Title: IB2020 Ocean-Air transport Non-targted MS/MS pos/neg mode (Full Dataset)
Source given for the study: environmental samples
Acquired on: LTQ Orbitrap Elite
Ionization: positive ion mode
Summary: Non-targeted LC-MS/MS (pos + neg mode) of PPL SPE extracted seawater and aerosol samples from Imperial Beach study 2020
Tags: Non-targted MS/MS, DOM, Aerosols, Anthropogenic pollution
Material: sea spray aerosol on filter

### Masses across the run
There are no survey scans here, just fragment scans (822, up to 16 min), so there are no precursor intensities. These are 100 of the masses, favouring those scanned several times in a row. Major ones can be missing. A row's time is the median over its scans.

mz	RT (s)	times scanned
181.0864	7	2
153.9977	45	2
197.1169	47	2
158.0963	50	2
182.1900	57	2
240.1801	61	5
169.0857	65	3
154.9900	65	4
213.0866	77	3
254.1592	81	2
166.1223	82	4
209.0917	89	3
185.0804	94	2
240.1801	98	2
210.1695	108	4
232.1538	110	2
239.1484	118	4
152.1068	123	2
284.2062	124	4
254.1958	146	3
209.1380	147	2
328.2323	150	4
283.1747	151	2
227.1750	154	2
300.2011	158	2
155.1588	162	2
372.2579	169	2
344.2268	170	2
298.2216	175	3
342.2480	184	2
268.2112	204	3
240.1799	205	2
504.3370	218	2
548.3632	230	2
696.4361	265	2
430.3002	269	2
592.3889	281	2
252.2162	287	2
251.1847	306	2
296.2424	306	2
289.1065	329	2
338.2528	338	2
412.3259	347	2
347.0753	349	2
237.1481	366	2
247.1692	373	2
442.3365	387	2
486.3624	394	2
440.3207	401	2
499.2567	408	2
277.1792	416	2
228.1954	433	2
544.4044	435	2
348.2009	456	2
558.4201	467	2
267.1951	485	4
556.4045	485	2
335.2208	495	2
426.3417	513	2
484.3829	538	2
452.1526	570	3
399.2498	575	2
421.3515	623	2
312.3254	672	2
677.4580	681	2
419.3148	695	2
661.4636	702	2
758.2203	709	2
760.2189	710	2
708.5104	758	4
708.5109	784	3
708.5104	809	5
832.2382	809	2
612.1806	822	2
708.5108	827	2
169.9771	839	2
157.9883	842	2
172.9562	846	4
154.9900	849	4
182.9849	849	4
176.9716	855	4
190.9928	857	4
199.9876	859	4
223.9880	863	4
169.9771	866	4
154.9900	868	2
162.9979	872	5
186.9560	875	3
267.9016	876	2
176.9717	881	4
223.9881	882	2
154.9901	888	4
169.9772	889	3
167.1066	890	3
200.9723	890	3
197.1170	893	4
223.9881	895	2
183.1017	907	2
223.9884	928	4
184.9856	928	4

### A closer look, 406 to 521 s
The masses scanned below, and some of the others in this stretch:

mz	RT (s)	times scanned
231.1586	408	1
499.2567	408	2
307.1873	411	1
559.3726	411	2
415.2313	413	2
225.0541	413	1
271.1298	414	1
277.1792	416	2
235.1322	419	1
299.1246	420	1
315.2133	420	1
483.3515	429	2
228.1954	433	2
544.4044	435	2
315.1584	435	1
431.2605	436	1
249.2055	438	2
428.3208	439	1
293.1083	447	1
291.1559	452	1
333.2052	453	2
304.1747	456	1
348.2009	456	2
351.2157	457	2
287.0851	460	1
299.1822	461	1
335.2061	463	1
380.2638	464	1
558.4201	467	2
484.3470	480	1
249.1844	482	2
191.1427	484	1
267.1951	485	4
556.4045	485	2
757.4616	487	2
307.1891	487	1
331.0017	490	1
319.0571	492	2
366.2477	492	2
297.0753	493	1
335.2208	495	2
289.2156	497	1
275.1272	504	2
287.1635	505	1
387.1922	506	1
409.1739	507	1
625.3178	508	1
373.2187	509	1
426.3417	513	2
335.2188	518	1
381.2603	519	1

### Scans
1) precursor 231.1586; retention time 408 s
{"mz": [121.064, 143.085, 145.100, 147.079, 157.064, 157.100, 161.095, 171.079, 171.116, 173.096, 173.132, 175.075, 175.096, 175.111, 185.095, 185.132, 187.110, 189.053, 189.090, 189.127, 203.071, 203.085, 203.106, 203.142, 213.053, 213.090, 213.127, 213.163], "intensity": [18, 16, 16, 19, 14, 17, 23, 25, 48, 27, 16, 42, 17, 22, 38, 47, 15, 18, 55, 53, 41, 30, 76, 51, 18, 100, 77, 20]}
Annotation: Mass differences fit C4H8 to 175.096. No formula scored well. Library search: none.

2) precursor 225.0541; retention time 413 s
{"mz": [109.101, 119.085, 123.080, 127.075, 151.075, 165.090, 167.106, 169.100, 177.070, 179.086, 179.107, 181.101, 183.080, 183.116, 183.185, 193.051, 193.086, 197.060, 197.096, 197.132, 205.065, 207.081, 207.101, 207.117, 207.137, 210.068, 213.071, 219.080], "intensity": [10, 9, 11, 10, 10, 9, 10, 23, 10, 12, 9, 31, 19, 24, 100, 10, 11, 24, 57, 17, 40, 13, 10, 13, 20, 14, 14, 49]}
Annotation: Mass differences fit CO to 197.060. No formula scored well. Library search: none.

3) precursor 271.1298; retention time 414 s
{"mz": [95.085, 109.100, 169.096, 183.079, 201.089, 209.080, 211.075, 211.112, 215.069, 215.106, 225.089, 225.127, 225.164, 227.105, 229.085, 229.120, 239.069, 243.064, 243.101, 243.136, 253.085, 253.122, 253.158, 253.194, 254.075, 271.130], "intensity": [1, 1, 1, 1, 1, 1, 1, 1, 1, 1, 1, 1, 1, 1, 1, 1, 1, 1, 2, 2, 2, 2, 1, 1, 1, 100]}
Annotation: Composition C15H20NaO3+; not identified further. Another ion of the same compound would help confirm this.

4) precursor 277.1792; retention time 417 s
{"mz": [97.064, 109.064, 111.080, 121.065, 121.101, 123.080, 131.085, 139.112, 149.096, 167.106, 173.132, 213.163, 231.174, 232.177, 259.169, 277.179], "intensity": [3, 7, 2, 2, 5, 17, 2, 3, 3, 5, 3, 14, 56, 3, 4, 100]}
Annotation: Tentatively 13-Keto-8(14)-Podocarpen-18-oic acid, CC1(C(=O)O)CCCC2(C)C3CCC(=O)C=C3CCC12 (C17H24O3, [M+H]+). (p = 0.60).
Candidates for C17H24O3 [M+H]+, with the chance of each:
- 60% 13-Keto-8(14)-Podocarpen-18-oic acid, CC1(C(=O)O)CCCC2(C)C3CCC(=O)C=C3CCC12
- 4% CC1(C(=O)O)CCC2C(CCC3=CC(=O)CCC32C)C1
- 3% CC(C)=C1CC(C)(C(=O)O)C23CCCC12CC(=O)CC3
- 33% something else
Assigned peaks:
- m/z 277.179 C17H25O3+ precursor
- m/z 259.169 C17H23O2+ (loss of H2O)
- m/z 231.174 C16H23O+ (loss of CH2O2)
- m/z 213.163 C16H21+ (loss of CH2O2 + H2O)
- m/z 173.132 C13H17+
- m/z 167.106 C10H15O2+
- m/z 149.096 C10H13O+
- m/z 139.112 C9H15O+
- m/z 123.080 C8H11O+
- m/z 121.101 C9H13+
- m/z 111.080 C7H11O+
- m/z 109.064 C7H9O+
- m/z 97.064 C6H9O+

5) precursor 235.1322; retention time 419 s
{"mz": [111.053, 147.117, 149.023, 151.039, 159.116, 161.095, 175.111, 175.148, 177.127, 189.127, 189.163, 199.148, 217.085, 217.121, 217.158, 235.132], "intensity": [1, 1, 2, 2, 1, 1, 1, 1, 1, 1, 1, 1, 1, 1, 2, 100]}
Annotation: Composition C14H19O3+; not identified further. (p = 0.99).
Assigned peaks:
- m/z 235.132 C14H19O3+ precursor
- m/z 217.121 C14H17O2+ (loss of H2O)
- m/z 189.127 C13H17O+ (loss of CH2O2)
- m/z 177.127 C12H17O+ (loss of C2H2O2)
- m/z 175.111 C12H15O+ (loss of C2H4O2)
- m/z 161.095 C11H13O+ (loss of C3H6O2)
- m/z 159.116 C12H15+ (loss of C2H4O3)
- m/z 151.039 C8H7O3+ (loss of C6H12)
- m/z 149.023 C8H5O3+ (loss of C6H14)
- m/z 147.117 C11H15+ (loss of C3H4O3)

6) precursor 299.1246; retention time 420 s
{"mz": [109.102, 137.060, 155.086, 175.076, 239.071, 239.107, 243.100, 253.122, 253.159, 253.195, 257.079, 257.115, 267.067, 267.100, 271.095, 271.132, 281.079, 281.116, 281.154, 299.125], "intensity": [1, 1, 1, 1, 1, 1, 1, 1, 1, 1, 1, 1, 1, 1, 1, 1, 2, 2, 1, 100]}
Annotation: Composition C16H20NaO4+; not identified further. Another ion of the same compound would help confirm this.

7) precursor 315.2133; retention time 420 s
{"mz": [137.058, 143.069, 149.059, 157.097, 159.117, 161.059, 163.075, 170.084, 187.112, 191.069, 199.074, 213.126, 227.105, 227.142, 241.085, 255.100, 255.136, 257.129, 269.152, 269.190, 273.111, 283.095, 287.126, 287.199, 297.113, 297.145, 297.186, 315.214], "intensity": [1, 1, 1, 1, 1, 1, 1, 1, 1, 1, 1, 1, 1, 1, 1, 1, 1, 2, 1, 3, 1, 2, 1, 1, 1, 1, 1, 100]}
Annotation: Composition C15H32NaO5+; not identified further. Another ion of the same compound would help confirm this.

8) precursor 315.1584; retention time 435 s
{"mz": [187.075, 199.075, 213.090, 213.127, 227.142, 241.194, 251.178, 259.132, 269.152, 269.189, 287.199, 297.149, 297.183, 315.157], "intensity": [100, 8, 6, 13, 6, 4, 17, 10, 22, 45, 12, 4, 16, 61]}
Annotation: Tentatively CC(=O)c1ccc2c(c1)C(=O)CC1C(C)(C(=O)O)CCCC21C (C19H22O4, [M+H]+). (p = 0.52). Likely class: Prenol lipids.
Candidates for C19H22O4 [M+H]+, with the chance of each:
- 52% CC(=O)c1ccc2c(c1)C(=O)CC1C(C)(C(=O)O)CCCC21C
- 48% something else
Assigned peaks:
- m/z 315.157 C19H23O4+ precursor
- m/z 259.132 C16H19O3+ (loss of C3H4O)
- m/z 227.142 C16H19O+ (loss of C3H4O3)
- m/z 213.127 C15H17O+
- m/z 213.090 C14H13O2+
- m/z 199.075 C13H11O2+
- m/z 187.075 C12H11O2+

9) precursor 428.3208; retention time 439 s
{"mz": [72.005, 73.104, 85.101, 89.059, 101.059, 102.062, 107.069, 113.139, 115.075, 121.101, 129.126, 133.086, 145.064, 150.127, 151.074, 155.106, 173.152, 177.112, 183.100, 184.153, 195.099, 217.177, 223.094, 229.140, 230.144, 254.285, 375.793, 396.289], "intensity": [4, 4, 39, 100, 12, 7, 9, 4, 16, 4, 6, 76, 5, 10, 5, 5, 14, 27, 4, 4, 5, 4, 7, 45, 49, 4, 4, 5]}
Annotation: Ion C20H46NO8+, likely [M+NH4]+ of C20H42O8; structure open. A better scan would help confirm this. (p = 0.71).
Candidates for C20H42O8 [M+NH4]+, with the chance of each:
- 12% CCCCCCOCCOCCOCCOCCOCCOCCOCCO
- 4% CCC(C)CCOCCOCCOCCOCCOCCOCCOCCO
- 3% CC(C)(C)CCOCCOCCOCCOCCOCCOCCOCCO
- 81% something else
Assigned peaks:
- m/z 183.100 C10H15O3+
- m/z 177.112 C8H17O4+
- m/z 173.152 C10H21O2+
- m/z 155.106 C9H15O2+
- m/z 151.074 C9H11O2+
- m/z 150.127 C10H16N+
- m/z 145.064 C10H9O+
- m/z 133.086 C6H13O3+
- m/z 129.126 C8H17O+
- m/z 115.075 C6H11O2+
- m/z 107.069 C4H11O3+
- m/z 101.059 C5H9O2+
- m/z 89.059 C4H9O2+
- m/z 85.101 C6H13+

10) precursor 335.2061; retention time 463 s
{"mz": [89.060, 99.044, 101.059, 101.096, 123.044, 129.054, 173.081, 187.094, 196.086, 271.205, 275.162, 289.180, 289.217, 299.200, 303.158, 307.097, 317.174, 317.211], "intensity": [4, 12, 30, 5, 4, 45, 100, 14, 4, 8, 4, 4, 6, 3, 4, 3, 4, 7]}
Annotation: Ion C16H31O7+, likely [M+H]+ of C16H30O7; structure open. (p = 0.74).
Candidates for C16H30O7 [M+H]+, with the chance of each:
- 43% 6-[2-[2-(2-butoxyethoxy)ethoxy]ethoxy]-6-oxohexanoic acid, CCCCOCCOCCOCCOC(=O)CCCCC(=O)O
- 4% 6-[2-(4,4-diethoxybutoxy)ethoxy]-6-oxohexanoic acid, CCOC(CCCOCCOC(=O)CCCCC(=O)O)OCC
- 53% something else
Assigned peaks:
- m/z 173.081 C8H13O4+
- m/z 129.054 C6H9O3+
- m/z 123.044 C7H7O2+
- m/z 101.096 C6H13O+
- m/z 101.059 C5H9O2+
- m/z 99.044 C5H7O2+

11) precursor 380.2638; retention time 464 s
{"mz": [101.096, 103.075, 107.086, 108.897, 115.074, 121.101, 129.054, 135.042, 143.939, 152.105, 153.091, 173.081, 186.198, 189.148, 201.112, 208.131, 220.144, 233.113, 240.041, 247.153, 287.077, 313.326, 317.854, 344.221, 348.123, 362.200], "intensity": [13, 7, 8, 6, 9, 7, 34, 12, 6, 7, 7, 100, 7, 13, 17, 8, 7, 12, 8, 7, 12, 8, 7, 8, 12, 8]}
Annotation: Ion C18H38NO7+, likely [M+NH4]+ of C18H34O7; structure open. A better scan would help confirm this. (p = 0.91).
Candidates for C18H34O7 [M+NH4]+, with the chance of each:
- 9% 6-[2-[2-(2-hexoxyethoxy)ethoxy]ethoxy]-6-oxohexanoic acid, CCCCCCOCCOCCOCCOC(=O)CCCCC(=O)O
- 3% 6-[1-(1,1-dibutoxyethoxy)ethoxy]-6-oxohexanoic acid, CCCCOC(C)(OCCCC)OC(C)OC(=O)CCCCC(=O)O
- 88% something else
Assigned peaks:
- m/z 247.153 C12H23O5+
- m/z 201.112 C10H17O4+
- m/z 189.148 C10H21O3+
- m/z 173.081 C8H13O4+
- m/z 153.091 C9H13O2+
- m/z 129.054 C6H9O3+
- m/z 121.101 C9H13+
- m/z 115.074 C6H11O2+
- m/z 107.086 C8H11+
- m/z 103.075 C5H11O2+
- m/z 101.096 C6H13O+

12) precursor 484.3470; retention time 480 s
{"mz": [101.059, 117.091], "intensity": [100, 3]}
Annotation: Ion C23H50NO9+, likely [M+NH4]+ of C23H46O9; structure open. A better scan would help confirm this. (p = 0.90).
Candidates for C23H46O9 [M+NH4]+, with the chance of each:
- 9% CC(=O)OC(C)COC(C)COC(C)COC(C)COC(C)COC(C)COC(C)CO (in silico)
- 8% CC(=O)OCC(C)OCC(C)OCC(C)OCC(C)OCC(C)OCC(C)OCC(C)O (in silico)
- 83% something else
Assigned peaks:
- m/z 101.059 C5H9O2+

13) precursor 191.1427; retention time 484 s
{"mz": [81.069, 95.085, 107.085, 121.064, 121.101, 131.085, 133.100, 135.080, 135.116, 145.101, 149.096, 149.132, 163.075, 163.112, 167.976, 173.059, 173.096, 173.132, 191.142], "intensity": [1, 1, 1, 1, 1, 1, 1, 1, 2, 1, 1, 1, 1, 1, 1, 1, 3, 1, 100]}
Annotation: Composition C13H19O+; not identified further. (p = 1.00).
Assigned peaks:
- m/z 191.142 C13H19O+ precursor
- m/z 173.132 C13H17+ (loss of H2O)
- m/z 163.112 C11H15O+ (loss of C2H4)
- m/z 149.132 C11H17+ (loss of C2H2O)
- m/z 149.096 C10H13O+ (loss of C3H6)
- m/z 145.101 C11H13+ (loss of C2H6O)
- m/z 135.116 C10H15+ (loss of C3H4O)
- m/z 135.080 C9H11O+ (loss of C4H8)
- m/z 133.100 C10H13+ (loss of C3H6O)
- m/z 131.085 C10H11+ (loss of C3H8O)
- m/z 121.101 C9H13+ (loss of C4H6O)
- m/z 121.064 C8H9O+ (loss of C5H10)
- m/z 107.085 C8H11+ (loss of C5H8O)
- m/z 95.085 C7H11+ (loss of C6H8O)
- m/z 81.069 C6H9+

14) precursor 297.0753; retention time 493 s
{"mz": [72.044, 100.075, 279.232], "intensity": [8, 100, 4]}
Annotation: Ion C10H21N2O2S3+, likely [M+H]+ of C10H20N2O2S3; structure open. Another ion of the same compound would help confirm this. (p = 0.75).
Assigned peaks:
- m/z 100.075 C5H10NO+
- m/z 72.044 C3H6NO+

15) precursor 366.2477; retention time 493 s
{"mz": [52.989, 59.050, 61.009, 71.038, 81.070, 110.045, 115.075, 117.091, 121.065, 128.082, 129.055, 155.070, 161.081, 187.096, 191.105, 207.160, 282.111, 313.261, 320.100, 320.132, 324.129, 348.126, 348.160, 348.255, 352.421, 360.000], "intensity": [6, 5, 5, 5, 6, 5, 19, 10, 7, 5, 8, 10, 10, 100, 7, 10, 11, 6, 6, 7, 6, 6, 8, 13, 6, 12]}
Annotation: Low-mass fragments fit 155.070 C8H11O3+, 129.055 C6H9O3+, 128.082 C5H10N3O+, 117.091 C6H13O2+, 115.075 C6H11O2+, 81.070 C6H9+. Candidate ion formulas, none certain: C17H36NO7+, score 0.43. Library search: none.

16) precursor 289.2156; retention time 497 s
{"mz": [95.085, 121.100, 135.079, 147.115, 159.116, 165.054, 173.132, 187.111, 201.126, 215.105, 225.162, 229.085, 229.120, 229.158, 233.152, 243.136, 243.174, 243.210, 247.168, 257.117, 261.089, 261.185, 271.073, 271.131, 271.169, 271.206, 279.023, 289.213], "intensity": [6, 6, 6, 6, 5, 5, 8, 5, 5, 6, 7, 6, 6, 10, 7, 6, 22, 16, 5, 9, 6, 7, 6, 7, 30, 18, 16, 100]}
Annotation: Best ion formula, uncertain: C19H29O2+. (p = 0.81).
Assigned peaks:
- m/z 289.213 C19H29O2+ precursor
- m/z 271.206 C19H27O+ (loss of H2O)
- m/z 261.185 C17H25O2+ (loss of C2H4)
- m/z 247.168 C16H23O2+ (loss of C3H6)
- m/z 243.210 C18H27+ (loss of CH2O2)
- m/z 243.174 C17H23O+ (loss of C2H6O)
- m/z 233.152 C15H21O2+ (loss of C4H8)
- m/z 229.158 C16H21O+ (loss of C3H8O)
- m/z 225.162 C17H21+
- m/z 201.126 C14H17O+ (loss of C5H12O)
- m/z 187.111 C13H15O+
- m/z 173.132 C13H17+
- m/z 159.116 C12H15+
- m/z 147.115 C11H15+
- m/z 135.079 C9H11O+
- m/z 121.100 C9H13+
- m/z 95.085 C7H11+

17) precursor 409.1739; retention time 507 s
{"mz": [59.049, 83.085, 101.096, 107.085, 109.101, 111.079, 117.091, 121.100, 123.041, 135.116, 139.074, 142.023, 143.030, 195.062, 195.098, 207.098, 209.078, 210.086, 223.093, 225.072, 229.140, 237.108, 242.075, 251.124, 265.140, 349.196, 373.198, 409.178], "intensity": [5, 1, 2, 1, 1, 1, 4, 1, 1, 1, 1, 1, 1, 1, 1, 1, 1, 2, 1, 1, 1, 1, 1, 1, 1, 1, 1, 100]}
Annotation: Mass differences fit HCl to 373.198. Low-mass fragments fit 117.091 C6H13O2+, 109.101 C8H13+, 101.096 C6H13O+, 83.085 C6H11+. No formula scored well. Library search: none.

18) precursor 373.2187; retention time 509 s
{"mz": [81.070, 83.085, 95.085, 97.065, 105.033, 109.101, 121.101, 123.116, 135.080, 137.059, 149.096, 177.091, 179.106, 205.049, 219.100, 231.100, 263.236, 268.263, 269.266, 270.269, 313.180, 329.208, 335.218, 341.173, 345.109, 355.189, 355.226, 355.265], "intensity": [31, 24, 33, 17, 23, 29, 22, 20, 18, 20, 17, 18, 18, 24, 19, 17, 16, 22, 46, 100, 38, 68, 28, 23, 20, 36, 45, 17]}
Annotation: Low-mass fragments fit 149.096 C10H13O+, 137.059 C8H9O2+, 135.080 C9H11O+, 121.101 C9H13+, 109.101 C8H13+, 97.065 C6H9O+, 95.085 C7H11+, 83.085 C6H11+, 81.070 C6H9+. No formula scored well. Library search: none.

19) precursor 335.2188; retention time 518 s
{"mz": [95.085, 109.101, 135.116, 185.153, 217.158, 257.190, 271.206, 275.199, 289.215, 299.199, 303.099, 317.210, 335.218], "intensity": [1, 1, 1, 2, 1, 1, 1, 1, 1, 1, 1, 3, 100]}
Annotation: Best ion formula, uncertain: C18H32NaO4+. A better scan would help confirm this.

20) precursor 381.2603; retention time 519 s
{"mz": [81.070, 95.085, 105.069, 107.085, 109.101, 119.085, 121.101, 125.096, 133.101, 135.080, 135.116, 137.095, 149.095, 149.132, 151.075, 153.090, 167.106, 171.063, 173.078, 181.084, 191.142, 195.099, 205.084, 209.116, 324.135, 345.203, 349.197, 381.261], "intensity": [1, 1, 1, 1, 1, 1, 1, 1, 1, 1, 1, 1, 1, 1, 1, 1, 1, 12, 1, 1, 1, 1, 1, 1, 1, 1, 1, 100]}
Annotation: Best ion formula, uncertain: C20H38NaO5+. A better scan would help confirm this. (p = 0.70).
Assigned peaks:
- m/z 381.261 C20H38NaO5+ precursor
- m/z 209.116 C12H17O3+
- m/z 195.099 C9H16NaO3+
- m/z 191.142 C13H19O+
- m/z 181.084 C8H14NaO3+
- m/z 173.078 C6H14NaO4+
- m/z 171.063 C6H12NaO4+
- m/z 167.106 C10H15O2+
- m/z 153.090 C9H13O2+
- m/z 151.075 C9H11O2+
- m/z 149.132 C11H17+
- m/z 149.095 C10H13O+
- m/z 137.095 C9H13O+
- m/z 135.116 C10H15+
- m/z 135.080 C9H11O+
- m/z 133.101 C10H13+
- m/z 125.096 C8H13O+
- m/z 121.101 C9H13+
- m/z 119.085 C9H11+
- m/z 109.101 C8H13+
- m/z 107.085 C8H11+
- m/z 105.069 C8H9+
- m/z 95.085 C7H11+
- m/z 81.070 C6H9+

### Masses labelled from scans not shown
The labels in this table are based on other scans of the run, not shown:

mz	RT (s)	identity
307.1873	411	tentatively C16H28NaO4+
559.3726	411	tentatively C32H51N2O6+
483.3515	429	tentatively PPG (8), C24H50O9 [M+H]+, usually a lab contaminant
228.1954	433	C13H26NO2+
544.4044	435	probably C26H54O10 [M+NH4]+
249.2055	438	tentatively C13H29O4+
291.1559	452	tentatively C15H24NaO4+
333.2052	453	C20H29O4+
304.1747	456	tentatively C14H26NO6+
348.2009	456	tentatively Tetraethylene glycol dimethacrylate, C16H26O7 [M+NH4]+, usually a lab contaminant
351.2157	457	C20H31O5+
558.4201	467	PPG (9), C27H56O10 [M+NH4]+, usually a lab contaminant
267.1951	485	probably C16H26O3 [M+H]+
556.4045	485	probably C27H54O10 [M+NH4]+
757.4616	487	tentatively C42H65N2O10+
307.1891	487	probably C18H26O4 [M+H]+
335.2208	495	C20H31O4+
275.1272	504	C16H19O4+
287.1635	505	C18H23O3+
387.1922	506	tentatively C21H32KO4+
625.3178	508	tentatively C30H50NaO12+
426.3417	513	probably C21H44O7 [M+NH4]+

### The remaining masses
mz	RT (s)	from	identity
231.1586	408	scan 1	unknown
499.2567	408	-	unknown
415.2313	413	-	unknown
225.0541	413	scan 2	unknown
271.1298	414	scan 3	probably C15H20NaO3+
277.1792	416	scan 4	tentatively 13-Keto-8(14)-Podocarpen-18-oic acid, C17H24O3 [M+H]+
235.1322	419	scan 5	C14H19O3+
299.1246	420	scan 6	probably C16H20NaO4+
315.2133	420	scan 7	probably C15H32NaO5+
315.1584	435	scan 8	tentatively CC(=O)c1ccc2c(c1)C(=O)CC1C(C)(C(=O)O)CCCC21C, C19H22O4 [M+H]+
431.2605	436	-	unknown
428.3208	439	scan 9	probably C20H42O8 [M+NH4]+
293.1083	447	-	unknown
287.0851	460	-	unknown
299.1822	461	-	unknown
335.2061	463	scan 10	probably C16H30O7 [M+H]+
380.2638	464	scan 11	probably C18H34O7 [M+NH4]+
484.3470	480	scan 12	probably C23H46O9 [M+NH4]+
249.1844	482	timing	probably [M+H-H2O]+ of the molecule that gives 267.1951 (C16H26O3)
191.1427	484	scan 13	C13H19O+
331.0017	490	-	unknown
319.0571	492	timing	probably [M+Na]+ of the molecule that gives 297.0753 (C10H20N2O2S3)
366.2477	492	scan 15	unknown
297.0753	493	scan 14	probably C10H20N2O2S3 [M+H]+
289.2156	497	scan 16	tentatively C19H29O2+
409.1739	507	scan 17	unknown
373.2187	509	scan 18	unknown
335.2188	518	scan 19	tentatively C18H32NaO4+
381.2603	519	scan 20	tentatively C20H38NaO5+

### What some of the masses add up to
- At 485 s, 2 masses probably come from one molecule, C16H26O3: 267.1951 [M+H]+ and 249.1844 [M+H-H2O]+.
- At 493 s, 2 masses probably come from one molecule, C10H20N2O2S3: 297.0753 [M+H]+ and 319.0571 [M+Na]+.